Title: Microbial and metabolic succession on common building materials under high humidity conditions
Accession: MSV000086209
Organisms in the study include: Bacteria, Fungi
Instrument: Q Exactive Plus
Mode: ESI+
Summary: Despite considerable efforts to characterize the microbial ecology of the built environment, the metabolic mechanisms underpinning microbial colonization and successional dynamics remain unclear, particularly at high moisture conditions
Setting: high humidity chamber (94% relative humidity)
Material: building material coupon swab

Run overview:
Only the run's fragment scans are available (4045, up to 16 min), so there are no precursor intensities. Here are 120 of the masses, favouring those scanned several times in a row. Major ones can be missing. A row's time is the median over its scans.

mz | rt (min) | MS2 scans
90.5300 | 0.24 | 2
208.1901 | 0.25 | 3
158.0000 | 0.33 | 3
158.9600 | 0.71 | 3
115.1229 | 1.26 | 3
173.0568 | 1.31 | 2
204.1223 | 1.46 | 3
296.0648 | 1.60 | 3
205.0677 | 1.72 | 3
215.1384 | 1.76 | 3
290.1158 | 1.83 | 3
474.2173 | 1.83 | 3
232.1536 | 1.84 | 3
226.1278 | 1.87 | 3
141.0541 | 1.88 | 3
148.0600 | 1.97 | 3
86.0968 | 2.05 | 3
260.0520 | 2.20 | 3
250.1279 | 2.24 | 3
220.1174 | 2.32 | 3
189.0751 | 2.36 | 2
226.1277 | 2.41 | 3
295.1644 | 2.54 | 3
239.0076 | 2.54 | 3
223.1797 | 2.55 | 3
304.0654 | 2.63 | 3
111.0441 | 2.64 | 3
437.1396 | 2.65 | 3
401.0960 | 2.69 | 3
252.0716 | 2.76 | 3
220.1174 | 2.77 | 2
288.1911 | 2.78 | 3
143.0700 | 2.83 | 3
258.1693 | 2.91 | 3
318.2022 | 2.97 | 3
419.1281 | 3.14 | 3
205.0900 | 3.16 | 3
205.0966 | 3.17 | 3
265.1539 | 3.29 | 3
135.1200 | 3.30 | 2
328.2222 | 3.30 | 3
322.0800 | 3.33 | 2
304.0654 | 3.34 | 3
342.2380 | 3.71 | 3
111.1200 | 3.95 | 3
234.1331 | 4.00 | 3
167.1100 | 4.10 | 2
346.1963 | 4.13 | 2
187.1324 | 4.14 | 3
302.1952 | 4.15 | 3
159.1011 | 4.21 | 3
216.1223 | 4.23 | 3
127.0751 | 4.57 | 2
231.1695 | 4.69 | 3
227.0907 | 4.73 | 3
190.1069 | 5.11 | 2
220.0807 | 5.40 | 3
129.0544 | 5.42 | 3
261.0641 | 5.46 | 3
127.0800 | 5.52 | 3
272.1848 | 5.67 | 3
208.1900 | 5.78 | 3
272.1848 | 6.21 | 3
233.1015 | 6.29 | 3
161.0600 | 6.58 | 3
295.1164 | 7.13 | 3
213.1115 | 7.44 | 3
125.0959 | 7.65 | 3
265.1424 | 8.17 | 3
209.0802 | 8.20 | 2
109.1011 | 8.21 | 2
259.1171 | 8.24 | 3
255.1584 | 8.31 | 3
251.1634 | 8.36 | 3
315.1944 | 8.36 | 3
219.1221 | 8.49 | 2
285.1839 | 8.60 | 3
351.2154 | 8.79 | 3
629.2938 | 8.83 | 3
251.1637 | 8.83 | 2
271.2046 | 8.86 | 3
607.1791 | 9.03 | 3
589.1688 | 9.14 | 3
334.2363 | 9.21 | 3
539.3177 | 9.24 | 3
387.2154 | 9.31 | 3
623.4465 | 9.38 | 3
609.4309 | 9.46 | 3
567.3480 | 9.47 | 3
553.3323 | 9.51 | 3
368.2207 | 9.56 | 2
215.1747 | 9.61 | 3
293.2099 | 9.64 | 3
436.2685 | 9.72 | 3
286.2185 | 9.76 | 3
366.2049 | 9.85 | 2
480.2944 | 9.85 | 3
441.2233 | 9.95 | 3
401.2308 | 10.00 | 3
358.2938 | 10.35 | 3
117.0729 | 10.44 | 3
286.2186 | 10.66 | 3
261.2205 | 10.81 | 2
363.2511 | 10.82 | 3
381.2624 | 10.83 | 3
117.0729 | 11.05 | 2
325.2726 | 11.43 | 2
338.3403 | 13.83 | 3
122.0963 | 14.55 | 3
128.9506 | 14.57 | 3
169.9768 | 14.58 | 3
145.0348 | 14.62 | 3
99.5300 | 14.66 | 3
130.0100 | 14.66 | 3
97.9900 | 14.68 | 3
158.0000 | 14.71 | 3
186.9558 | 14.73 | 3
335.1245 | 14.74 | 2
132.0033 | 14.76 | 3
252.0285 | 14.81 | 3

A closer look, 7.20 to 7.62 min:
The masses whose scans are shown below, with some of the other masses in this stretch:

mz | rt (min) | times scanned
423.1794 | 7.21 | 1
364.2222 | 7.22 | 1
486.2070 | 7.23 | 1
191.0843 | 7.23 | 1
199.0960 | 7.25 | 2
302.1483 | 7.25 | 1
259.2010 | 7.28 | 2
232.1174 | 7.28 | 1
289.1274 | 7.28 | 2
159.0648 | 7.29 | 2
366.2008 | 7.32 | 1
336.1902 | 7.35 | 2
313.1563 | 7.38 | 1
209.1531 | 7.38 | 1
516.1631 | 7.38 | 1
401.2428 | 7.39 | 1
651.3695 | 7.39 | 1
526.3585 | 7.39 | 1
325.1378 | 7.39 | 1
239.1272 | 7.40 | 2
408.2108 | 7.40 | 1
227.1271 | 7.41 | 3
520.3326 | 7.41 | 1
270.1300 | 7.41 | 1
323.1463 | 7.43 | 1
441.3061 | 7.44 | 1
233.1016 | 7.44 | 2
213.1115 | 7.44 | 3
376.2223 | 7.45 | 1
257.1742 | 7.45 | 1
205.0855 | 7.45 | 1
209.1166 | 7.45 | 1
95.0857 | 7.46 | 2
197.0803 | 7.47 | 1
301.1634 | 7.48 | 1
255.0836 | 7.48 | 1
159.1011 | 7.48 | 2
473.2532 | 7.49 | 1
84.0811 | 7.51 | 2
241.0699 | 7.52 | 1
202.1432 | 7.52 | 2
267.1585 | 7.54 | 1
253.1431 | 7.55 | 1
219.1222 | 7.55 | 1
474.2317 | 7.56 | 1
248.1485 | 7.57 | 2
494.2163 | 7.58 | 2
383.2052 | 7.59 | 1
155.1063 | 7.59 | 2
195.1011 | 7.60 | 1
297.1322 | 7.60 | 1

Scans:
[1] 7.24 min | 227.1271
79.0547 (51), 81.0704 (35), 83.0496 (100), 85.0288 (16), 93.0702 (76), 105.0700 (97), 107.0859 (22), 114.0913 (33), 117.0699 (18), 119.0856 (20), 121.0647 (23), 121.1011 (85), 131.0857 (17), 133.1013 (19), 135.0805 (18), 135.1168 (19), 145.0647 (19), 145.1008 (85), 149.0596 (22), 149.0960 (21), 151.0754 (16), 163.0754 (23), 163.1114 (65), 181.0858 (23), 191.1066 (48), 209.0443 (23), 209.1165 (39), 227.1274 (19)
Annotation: Likely formula C12H18O4 ([M+H]+, ion C12H19O4+). (p = 0.96).
Fragment ions: 79.0547 C6H7+; 81.0704 C6H9+; 83.0496 C5H7O+; 85.0288 C4H5O2+; 93.0702 C7H9+; 105.0700 C8H9+; 107.0859 C8H11+; 117.0699 C9H9+; 119.0856 C9H11+; 121.0647 C8H9O+; 121.1011 C9H13+; 131.0857 C10H11+; 133.1013 C10H13+ loss of C2H6O4; 135.0805 C9H11O+ loss of C3H8O3; 135.1168 C10H15+ loss of C2H4O4; 145.0647 C10H9O+; 145.1008 C11H13+; 149.0596 C9H9O2+; 149.0960 C10H13O+ loss of C2H6O3; 151.0754 C9H11O2+ loss of C3H8O2; 163.0754 C10H11O2+; 163.1114 C11H15O+ loss of CH2O2 + H2O; 181.0858 C10H13O3+ loss of C2H6O; 191.1066 C12H15O2+ loss of 2 H2O; 209.1165 C12H17O3+ loss of H2O; 227.1274 C12H19O4+ (precursor)

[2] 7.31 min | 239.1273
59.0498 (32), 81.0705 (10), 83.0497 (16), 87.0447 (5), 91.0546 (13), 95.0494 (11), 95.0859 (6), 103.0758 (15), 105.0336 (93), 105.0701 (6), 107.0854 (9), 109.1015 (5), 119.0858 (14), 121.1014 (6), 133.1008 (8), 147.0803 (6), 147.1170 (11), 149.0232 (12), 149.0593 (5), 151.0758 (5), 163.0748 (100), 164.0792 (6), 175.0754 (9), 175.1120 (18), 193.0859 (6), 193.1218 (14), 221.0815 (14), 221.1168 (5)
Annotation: The ion is C13H19O4+. (p = 1.00).
Fragment ions: 59.0498 C3H7O+; 81.0705 C6H9+; 83.0497 C5H7O+; 87.0447 C4H7O2+; 91.0546 C7H7+; 95.0494 C6H7O+; 95.0859 C7H11+; 103.0758 C5H11O2+; 105.0336 C7H5O+; 105.0701 C8H9+; 107.0854 C8H11+; 109.1015 C8H13+; 119.0858 C9H11+; 121.1014 C9H13+; 133.1008 C10H13+; 147.0803 C10H11O+ loss of C3H8O3; 147.1170 C11H15+ loss of C2H4O4; 149.0593 C9H9O2+ loss of C4H10O2; 151.0758 C9H11O2+ loss of C4H8O2; 163.0748 C10H11O2+ loss of C3H8O2; 175.0754 C11H11O2+; 175.1120 C12H15O+ loss of CH2O2 + H2O; 193.0859 C11H13O3+ loss of C2H6O; 193.1218 C12H17O2+ loss of CH2O2; 221.1168 C13H17O3+ loss of H2O

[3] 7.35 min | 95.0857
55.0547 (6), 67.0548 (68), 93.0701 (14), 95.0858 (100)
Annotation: The ion is C7H11+. (p = 1.00).
Fragment ions: 55.0547 C4H7+ loss of C3H4; 67.0548 C5H7+ loss of C2H4; 95.0858 C7H11+ (precursor)

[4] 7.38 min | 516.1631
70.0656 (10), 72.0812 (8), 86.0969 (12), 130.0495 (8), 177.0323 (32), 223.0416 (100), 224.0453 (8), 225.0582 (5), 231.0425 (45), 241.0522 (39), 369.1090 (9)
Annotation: Small ions: 130.0495 C5H8NO3+, 86.0969 C5H12N+, 72.0812 C4H10N+, 70.0656 C4H8N+. Candidate ion formulas, none certain: C21H30N3O10S+ 0.16.

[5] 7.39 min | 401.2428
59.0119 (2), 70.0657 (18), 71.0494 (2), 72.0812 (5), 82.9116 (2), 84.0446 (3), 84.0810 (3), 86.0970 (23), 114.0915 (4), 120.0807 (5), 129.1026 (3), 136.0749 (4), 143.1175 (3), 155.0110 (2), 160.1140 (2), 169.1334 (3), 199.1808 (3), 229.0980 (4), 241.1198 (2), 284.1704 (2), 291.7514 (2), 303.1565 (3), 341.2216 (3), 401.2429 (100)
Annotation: Ion formula probably C23H33N2O4+. This scan alone may not settle the call. (p = 0.69).
Fragment ions: 59.0119 C2H3O2+; 70.0657 C4H8N+; 71.0494 C4H7O+; 72.0812 C4H10N+; 84.0446 C4H6NO+; 84.0810 C5H10N+; 86.0970 C5H12N+; 114.0915 C6H12NO+; 120.0807 C8H10N+; 129.1026 C6H13N2O+; 136.0749 C8H10NO+; 143.1175 C7H15N2O+; 169.1334 C9H17N2O+; 199.1808 C11H23N2O+; 229.0980 C13H13N2O2+; 341.2216 C21H29N2O2+ loss of C2H4O2; 401.2429 C23H33N2O4+ (precursor)

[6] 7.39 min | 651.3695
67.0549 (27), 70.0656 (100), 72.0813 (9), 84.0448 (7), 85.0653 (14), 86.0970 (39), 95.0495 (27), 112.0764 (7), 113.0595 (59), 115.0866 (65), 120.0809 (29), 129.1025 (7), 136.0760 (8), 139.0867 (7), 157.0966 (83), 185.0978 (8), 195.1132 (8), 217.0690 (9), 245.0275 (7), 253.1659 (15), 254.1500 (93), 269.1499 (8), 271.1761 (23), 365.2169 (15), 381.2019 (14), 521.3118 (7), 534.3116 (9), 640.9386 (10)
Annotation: Small ions: 139.0867 C7H11N2O+, 136.0760 C8H10NO+, 129.1025 C6H13N2O+, 120.0809 C8H10N+, 115.0866 C5H11N2O+, 112.0764 C6H10NO+, 95.0495 C6H7O+, 86.0970 C5H12N+, 85.0653 C5H9O+, 84.0448 C4H6NO+, 72.0813 C4H10N+, 70.0656 C4H8N+, 67.0549 C5H7+. Commonly read as 120.0809 (phenylalanine immonium), 86.0970 (leucine or isoleucine immonium), 70.0656 (proline immonium), though other structures fit.

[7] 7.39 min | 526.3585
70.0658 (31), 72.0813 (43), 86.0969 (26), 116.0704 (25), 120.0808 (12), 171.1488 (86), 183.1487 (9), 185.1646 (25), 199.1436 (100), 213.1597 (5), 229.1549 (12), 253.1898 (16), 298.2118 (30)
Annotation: Ion formula probably C26H48N5O6+. (p = 0.51).
Fragment ions: 70.0658 C4H8N+; 72.0813 C4H10N+; 86.0969 C5H12N+; 116.0704 C5H10NO2+; 120.0808 C8H10N+; 171.1488 C9H19N2O+; 183.1487 C10H19N2O+; 185.1646 C10H21N2O+; 199.1436 C10H19N2O2+; 213.1597 C11H21N2O2+; 229.1549 C11H21N2O3+; 253.1898 C12H23N5O+•; 298.2118 C15H28N3O3+

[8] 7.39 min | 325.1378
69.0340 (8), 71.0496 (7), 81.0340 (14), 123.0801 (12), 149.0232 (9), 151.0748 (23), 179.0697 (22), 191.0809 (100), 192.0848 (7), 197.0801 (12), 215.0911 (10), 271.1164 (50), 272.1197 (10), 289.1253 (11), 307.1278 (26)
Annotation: Tentatively Quinoxalinedione + 2Methyl +, Cc1cc2[nH]c(=O)c(=O)n(CC(O)C(O)C(O)CO)c2cc1C (C15H20N2O6, [M+H]+). This scan alone may not settle the call. (p = 0.56).
Fragment ions: 69.0340 C4H5O+; 71.0496 C4H7O+; 81.0340 C5H5O+; 123.0801 C8H11O+; 149.0232 C8H5O3+; 151.0748 C9H11O2+; 179.0697 C10H11O3+; 191.0809 C10H11N2O2+; 197.0801 C10H13O4+; 215.0911 C10H15O5+; 271.1164 C13H19O6+ loss of C2H2N2; 307.1278 C15H19N2O5+ loss of H2O
Structure candidates for C15H20N2O6 [M+H]+, most likely first: Quinoxalinedione + 2Methyl +, Cc1cc2[nH]c(=O)c(=O)n(CC(O)C(O)C(O)CO)c2cc1C (56%); other (44%)

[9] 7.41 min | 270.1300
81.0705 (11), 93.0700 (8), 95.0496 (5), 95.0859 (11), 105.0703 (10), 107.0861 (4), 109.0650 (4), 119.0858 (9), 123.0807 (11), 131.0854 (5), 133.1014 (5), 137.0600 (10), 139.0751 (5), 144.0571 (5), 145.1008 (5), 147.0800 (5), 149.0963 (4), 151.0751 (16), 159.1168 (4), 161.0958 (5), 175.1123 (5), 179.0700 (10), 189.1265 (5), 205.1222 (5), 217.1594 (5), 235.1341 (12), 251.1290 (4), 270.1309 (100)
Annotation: The ion is C11H21NNaO5+. Another ion of the same compound would help confirm this. (p = 0.97).
Fragment ions: 81.0705 C6H9+; 93.0700 C7H9+; 95.0496 C6H7O+; 95.0859 C7H11+; 105.0703 C8H9+; 107.0861 C8H11+; 109.0650 C7H9O+; 119.0858 C9H11+; 123.0807 C8H11O+; 131.0854 C10H11+; 133.1014 C10H13+; 137.0600 C8H9O2+; 139.0751 C8H11O2+; 144.0571 C10H8O+•; 145.1008 C11H13+; 147.0800 C10H11O+; 149.0963 C10H13O+; 151.0751 C9H11O2+; 179.0700 C10H11O3+; 270.1309 C11H21NNaO5+ (precursor)

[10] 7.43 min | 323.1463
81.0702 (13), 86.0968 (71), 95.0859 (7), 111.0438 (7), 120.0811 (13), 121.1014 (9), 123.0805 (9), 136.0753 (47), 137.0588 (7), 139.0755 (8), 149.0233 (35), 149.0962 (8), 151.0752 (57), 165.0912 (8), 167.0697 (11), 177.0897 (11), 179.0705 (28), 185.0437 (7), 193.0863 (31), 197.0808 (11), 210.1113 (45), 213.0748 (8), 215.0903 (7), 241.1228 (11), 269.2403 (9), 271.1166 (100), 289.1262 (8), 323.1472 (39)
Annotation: Mass differences fit C6H10O4 to 177.0897. Small ions: 149.0962 C10H13O+, 123.0805 C8H11O+, 121.1014 C9H13+, 120.0811 C8H10N+, 95.0859 C7H11+, 86.0968 C5H12N+, 81.0702 C6H9+. Commonly read as 86.0968 (leucine or isoleucine immonium), though other structures fit.

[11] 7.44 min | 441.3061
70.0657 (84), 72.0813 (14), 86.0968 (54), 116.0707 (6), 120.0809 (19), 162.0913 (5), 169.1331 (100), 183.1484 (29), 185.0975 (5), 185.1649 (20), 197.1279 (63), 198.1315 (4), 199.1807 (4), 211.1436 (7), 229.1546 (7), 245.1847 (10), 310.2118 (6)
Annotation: Likely formula C22H40N4O5 ([M+H]+, ion C22H41N4O5+). (p = 0.97).
Fragment ions: 70.0657 C4H8N+; 72.0813 C4H10N+; 86.0968 C5H12N+; 116.0707 C5H10NO2+; 120.0809 C8H10N+; 162.0913 C10H12NO+; 169.1331 C9H17N2O+; 183.1484 C10H19N2O+; 185.1649 C10H21N2O+; 197.1279 C10H17N2O2+; 199.1807 C11H23N2O+; 211.1436 C11H19N2O2+; 229.1546 C11H21N2O3+; 310.2118 C16H28N3O3+

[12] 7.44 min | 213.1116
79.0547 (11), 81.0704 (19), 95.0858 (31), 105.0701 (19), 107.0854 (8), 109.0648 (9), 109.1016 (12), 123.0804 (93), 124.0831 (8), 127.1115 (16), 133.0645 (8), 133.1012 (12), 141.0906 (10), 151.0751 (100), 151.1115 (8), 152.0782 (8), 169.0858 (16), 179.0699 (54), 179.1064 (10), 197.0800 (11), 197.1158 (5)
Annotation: The ion is C11H17O4+. (p = 0.99).
Fragment ions: 79.0547 C6H7+; 81.0704 C6H9+; 95.0858 C7H11+; 105.0701 C8H9+; 107.0854 C8H11+; 109.0648 C7H9O+; 109.1016 C8H13+; 123.0804 C8H11O+ loss of C3H6O3; 127.1115 C8H15O+ loss of C3H2O3; 133.0645 C9H9O+; 133.1012 C10H13+ loss of CH4O4; 141.0906 C8H13O2+ loss of C3H4O2; 151.0751 C9H11O2+ loss of C2H6O2; 151.1115 C10H15O+ loss of CH2O3; 169.0858 C9H13O3+ loss of C2H4O; 179.0699 C10H11O3+; 197.0800 C10H13O4+ loss of CH4

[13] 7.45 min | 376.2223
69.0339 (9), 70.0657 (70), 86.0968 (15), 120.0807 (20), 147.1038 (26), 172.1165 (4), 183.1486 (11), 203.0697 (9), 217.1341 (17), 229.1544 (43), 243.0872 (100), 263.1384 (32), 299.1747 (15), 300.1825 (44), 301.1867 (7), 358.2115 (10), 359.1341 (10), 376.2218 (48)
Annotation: Ion formula probably C20H30N3O4+. (p = 0.59).
Fragment ions: 69.0339 C4H5O+; 70.0657 C4H8N+; 86.0968 C5H12N+; 120.0807 C8H10N+; 147.1038 C10H13N+•; 183.1486 C10H19N2O+; 203.0697 C12H11O3+; 217.1341 C13H17N2O+; 229.1544 C11H21N2O3+; 263.1384 C14H19N2O3+; 299.1747 C18H23N2O2+ loss of C2H7NO2; 300.1825 C18H24N2O2+•; 358.2115 C20H28N3O3+ loss of H2O; 376.2218 C20H30N3O4+ (precursor)
Structure candidates for C20H29N3O4 [M+H]+, most likely first: Phe-Pro-Ile, CCC(C)C(NC(=O)C1CCCN1C(=O)C(N)Cc1ccccc1)C(=O)O (21%); Ile-Pro-Phe, CCC(C)C(N)C(=O)N1CCCC1C(=O)NC(Cc1ccccc1)C(=O)O (10%); Leu-Pro-Phe, CC(C)CC(N)C(=O)N1CCCC1C(=O)NC(Cc1ccccc1)C(=O)O (6%); other (63%)

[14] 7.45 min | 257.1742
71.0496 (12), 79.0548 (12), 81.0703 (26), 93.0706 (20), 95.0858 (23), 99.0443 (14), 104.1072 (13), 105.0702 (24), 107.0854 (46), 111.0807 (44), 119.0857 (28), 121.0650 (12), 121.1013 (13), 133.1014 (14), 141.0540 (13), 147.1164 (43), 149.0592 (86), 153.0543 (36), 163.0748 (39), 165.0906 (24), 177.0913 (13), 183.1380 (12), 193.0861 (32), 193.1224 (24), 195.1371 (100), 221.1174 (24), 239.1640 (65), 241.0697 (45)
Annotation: The ion is C14H25O4+. (p = 0.93).
Fragment ions: 71.0496 C4H7O+; 79.0548 C6H7+; 81.0703 C6H9+; 93.0706 C7H9+; 95.0858 C7H11+; 99.0443 C5H7O2+; 105.0702 C8H9+; 107.0854 C8H11+; 111.0807 C7H11O+; 119.0857 C9H11+; 121.0650 C8H9O+; 121.1013 C9H13+; 133.1014 C10H13+; 141.0540 C7H9O3+; 147.1164 C11H15+; 177.0913 C11H13O2+; 183.1380 C11H19O2+ loss of C3H6O2; 193.1224 C12H17O2+; 195.1371 C12H19O2+ loss of C2H6O2; 239.1640 C14H23O3+ loss of H2O

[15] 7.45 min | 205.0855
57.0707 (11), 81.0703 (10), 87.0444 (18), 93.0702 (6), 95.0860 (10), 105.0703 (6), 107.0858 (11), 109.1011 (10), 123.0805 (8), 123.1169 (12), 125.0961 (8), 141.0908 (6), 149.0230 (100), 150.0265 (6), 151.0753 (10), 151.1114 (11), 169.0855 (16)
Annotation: The ion is C12H13O3+. (p = 1.00).
Fragment ions: 57.0707 C4H9+; 81.0703 C6H9+; 87.0444 C4H7O2+; 93.0702 C7H9+; 105.0703 C8H9+; 107.0858 C8H11+ loss of C4H2O3; 123.0805 C8H11O+ loss of C4H2O2; 149.0230 C8H5O3+ loss of C4H8; 151.0753 C9H11O2+ loss of C3H2O

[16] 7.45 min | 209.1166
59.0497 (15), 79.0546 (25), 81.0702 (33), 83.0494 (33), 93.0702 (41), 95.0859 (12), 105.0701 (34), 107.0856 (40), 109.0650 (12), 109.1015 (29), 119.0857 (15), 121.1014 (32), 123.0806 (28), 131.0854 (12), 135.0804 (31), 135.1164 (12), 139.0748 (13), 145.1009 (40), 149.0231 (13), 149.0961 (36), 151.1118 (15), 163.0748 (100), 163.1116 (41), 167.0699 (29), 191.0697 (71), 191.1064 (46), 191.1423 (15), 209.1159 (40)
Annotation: The ion is C12H17O3+. (p = 1.00).
Fragment ions: 59.0497 C3H7O+; 79.0546 C6H7+; 81.0702 C6H9+; 83.0494 C5H7O+; 93.0702 C7H9+; 95.0859 C7H11+; 105.0701 C8H9+; 107.0856 C8H11+; 109.0650 C7H9O+; 109.1015 C8H13+; 119.0857 C9H11+ loss of C3H6O3; 121.1014 C9H13+ loss of C3H4O3; 123.0806 C8H11O+ loss of C4H6O2; 131.0854 C10H11+ loss of C2H6O3; 135.0804 C9H11O+ loss of C3H6O2; 135.1164 C10H15+ loss of C2H2O3; 139.0748 C8H11O2+ loss of C4H6O; 145.1009 C11H13+ loss of CH2O2 + H2O; 149.0961 C10H13O+ loss of C2H4O2; 151.1118 C10H15O+ loss of C2H2O2; 163.0748 C10H11O2+ loss of C2H6O; 163.1116 C11H15O+ loss of CH2O2; 167.0699 C9H11O3+ loss of C3H6; 191.1064 C12H15O2+ loss of H2O; 209.1159 C12H17O3+ (precursor)

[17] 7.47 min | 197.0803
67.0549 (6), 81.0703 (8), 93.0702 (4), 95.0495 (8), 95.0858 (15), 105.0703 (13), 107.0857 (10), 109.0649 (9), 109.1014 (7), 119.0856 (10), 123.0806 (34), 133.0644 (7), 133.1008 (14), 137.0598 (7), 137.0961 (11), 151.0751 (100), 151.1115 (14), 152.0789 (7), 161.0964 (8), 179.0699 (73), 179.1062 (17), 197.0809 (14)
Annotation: The ion is C10H13O4+. (p = 1.00).
Fragment ions: 67.0549 C5H7+; 81.0703 C6H9+; 93.0702 C7H9+; 95.0495 C6H7O+; 95.0858 C7H11+; 105.0703 C8H9+ loss of C2H4O4; 107.0857 C8H11+ loss of C2H2O4; 109.0649 C7H9O+ loss of C3H4O3; 109.1014 C8H13+ loss of C2O4; 119.0856 C9H11+ loss of CH2O4; 123.0806 C8H11O+ loss of C2H2O3; 133.0644 C9H9O+ loss of CH2O2 + H2O; 137.0598 C8H9O2+ loss of C2H4O2; 151.0751 C9H11O2+ loss of CH2O2; 179.0699 C10H11O3+ loss of H2O; 197.0809 C10H13O4+ (precursor)

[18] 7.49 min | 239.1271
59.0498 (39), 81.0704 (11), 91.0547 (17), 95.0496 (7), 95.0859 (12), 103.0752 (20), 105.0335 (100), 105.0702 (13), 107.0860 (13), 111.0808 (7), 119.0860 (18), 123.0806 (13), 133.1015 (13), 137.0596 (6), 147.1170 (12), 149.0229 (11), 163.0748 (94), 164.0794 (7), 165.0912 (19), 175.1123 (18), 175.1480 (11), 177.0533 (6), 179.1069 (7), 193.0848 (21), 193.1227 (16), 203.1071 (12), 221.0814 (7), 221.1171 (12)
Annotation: Likely formula C13H18O4 ([M+H]+, ion C13H19O4+). (p = 0.98).
Fragment ions: 59.0498 C3H7O+; 81.0704 C6H9+; 91.0547 C7H7+; 95.0496 C6H7O+; 95.0859 C7H11+; 103.0752 C5H11O2+; 105.0335 C7H5O+; 105.0702 C8H9+; 107.0860 C8H11+; 111.0808 C7H11O+; 119.0860 C9H11+; 123.0806 C8H11O+; 133.1015 C10H13+; 137.0596 C8H9O2+; 147.1170 C11H15+ loss of C2H4O4; 163.0748 C10H11O2+ loss of C3H8O2; 165.0912 C10H13O2+ loss of C3H6O2; 175.1123 C12H15O+ loss of CH2O2 + H2O; 179.1069 C11H15O2+ loss of C2H4O2; 193.1227 C12H17O2+ loss of CH2O2; 203.1071 C13H15O2+ loss of 2 H2O; 221.1171 C13H17O3+ loss of H2O

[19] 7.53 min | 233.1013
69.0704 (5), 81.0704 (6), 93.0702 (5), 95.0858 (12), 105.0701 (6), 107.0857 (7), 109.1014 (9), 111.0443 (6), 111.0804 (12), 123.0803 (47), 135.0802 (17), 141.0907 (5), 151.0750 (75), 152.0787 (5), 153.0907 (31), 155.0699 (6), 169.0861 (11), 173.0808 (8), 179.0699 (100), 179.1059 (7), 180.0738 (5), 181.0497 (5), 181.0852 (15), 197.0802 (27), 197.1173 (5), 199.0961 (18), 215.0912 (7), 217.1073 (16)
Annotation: Likely formula C10H16O6 ([M+H]+, ion C10H17O6+). (p = 0.92).
Fragment ions: 69.0704 C5H9+; 81.0704 C6H9+; 93.0702 C7H9+; 95.0858 C7H11+; 105.0701 C8H9+; 107.0857 C8H11+; 109.1014 C8H13+; 111.0443 C6H7O2+; 111.0804 C7H11O+; 123.0803 C8H11O+; 135.0802 C9H11O+; 141.0907 C8H13O2+ loss of C2H4O4; 151.0750 C9H11O2+; 153.0907 C9H13O2+ loss of CH4O4; 155.0699 C8H11O3+ loss of C2H6O3; 169.0861 C9H13O3+ loss of CH2O2 + H2O; 173.0808 C8H13O4+ loss of C2H4O2; 179.0699 C10H11O3+ loss of 3 H2O; 181.0497 C9H9O4+; 197.0802 C10H13O4+ loss of 2 H2O; 215.0912 C10H15O5+ loss of H2O

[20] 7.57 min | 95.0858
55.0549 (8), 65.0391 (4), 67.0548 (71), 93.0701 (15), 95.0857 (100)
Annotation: The ion is C7H11+. (p = 1.00).
Fragment ions: 55.0549 C4H7+ loss of C3H4; 65.0391 C5H5+ loss of C2H6; 67.0548 C5H7+ loss of C2H4; 95.0857 C7H11+ (precursor)

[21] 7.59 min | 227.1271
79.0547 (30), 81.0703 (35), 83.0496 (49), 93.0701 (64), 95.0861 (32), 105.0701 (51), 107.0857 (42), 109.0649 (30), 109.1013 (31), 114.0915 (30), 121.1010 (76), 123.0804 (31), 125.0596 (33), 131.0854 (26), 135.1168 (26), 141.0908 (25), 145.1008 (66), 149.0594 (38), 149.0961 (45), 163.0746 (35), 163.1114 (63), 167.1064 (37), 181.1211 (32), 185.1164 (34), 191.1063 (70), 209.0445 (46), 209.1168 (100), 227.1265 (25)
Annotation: Likely formula C12H18O4 ([M+H]+, ion C12H19O4+). (p = 0.91).
Fragment ions: 79.0547 C6H7+; 81.0703 C6H9+; 83.0496 C5H7O+; 93.0701 C7H9+; 95.0861 C7H11+; 105.0701 C8H9+; 107.0857 C8H11+; 109.0649 C7H9O+; 109.1013 C8H13+; 121.1010 C9H13+; 123.0804 C8H11O+; 125.0596 C7H9O2+; 131.0854 C10H11+; 135.1168 C10H15+ loss of C2H4O4; 141.0908 C8H13O2+ loss of C4H6O2; 145.1008 C11H13+; 149.0594 C9H9O2+; 149.0961 C10H13O+ loss of C2H6O3; 163.0746 C10H11O2+; 163.1114 C11H15O+ loss of CH2O2 + H2O; 167.1064 C10H15O2+ loss of C2H4O2; 185.1164 C10H17O3+ loss of C2H2O; 191.1063 C12H15O2+ loss of 2 H2O; 209.1168 C12H17O3+ loss of H2O; 227.1265 C12H19O4+ (precursor)

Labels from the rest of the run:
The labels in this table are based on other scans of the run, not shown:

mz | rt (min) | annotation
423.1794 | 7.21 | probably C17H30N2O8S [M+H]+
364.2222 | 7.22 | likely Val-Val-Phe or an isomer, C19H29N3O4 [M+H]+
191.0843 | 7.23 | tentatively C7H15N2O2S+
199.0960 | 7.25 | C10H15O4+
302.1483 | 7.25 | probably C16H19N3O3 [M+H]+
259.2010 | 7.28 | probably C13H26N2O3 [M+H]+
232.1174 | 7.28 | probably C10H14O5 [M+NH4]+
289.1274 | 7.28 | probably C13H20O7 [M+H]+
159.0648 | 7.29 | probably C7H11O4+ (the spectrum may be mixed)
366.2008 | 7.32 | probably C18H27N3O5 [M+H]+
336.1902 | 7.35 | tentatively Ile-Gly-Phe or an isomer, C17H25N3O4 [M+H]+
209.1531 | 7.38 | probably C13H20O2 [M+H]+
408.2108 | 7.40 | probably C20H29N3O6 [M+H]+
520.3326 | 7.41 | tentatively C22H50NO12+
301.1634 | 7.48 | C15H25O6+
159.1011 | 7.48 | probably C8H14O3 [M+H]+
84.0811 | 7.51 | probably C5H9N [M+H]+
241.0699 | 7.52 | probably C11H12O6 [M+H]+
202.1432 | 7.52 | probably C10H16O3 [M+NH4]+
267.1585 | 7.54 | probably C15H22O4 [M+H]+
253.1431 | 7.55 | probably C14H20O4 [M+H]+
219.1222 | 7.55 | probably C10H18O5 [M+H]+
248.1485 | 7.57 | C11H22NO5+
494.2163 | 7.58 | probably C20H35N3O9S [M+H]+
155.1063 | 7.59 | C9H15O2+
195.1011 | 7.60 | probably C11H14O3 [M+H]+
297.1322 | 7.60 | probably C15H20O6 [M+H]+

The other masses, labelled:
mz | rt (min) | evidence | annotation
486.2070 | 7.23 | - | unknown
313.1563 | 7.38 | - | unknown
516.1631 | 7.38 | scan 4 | unknown
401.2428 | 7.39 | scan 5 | tentatively C23H33N2O4+
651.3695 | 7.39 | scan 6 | unknown
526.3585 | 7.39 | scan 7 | tentatively C26H48N5O6+
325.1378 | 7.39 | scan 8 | tentatively Quinoxalinedione + 2Methyl +, C15H20N2O6 [M+H]+
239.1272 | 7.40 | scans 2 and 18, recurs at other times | probably C13H18O4 [M+H]+ (perhaps background, or a peak's tail)
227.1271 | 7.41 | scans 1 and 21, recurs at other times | probably C12H18O4 [M+H]+ (perhaps background, or a peak's tail)
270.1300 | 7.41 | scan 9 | probably C11H21NNaO5+
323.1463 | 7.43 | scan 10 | unknown
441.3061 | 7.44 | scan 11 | probably C22H40N4O5 [M+H]+
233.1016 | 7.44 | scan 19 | probably C10H16O6 [M+H]+
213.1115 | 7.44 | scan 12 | C11H17O4+
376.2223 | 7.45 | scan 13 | tentatively C20H30N3O4+
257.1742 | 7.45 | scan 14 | C14H25O4+
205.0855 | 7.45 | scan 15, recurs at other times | C12H13O3+ (perhaps background, or a peak's tail)
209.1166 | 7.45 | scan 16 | C12H17O3+
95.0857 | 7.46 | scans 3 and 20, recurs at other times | C7H11+ (perhaps background, or a peak's tail)
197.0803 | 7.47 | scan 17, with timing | probably [M+H-2H2O]+ of the molecule that gives 233.1016 (C10H16O6)
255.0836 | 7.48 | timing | probably [M+Na]+ of the molecule that gives 233.1016 (C10H16O6)
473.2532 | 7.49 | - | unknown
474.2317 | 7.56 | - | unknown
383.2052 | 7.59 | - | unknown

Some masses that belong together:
- At 7.44 min, 3 masses probably come from one molecule, C10H16O6: 233.1016 [M+H]+, 255.0836 [M+Na]+ and 197.0803 [M+H-2H2O]+.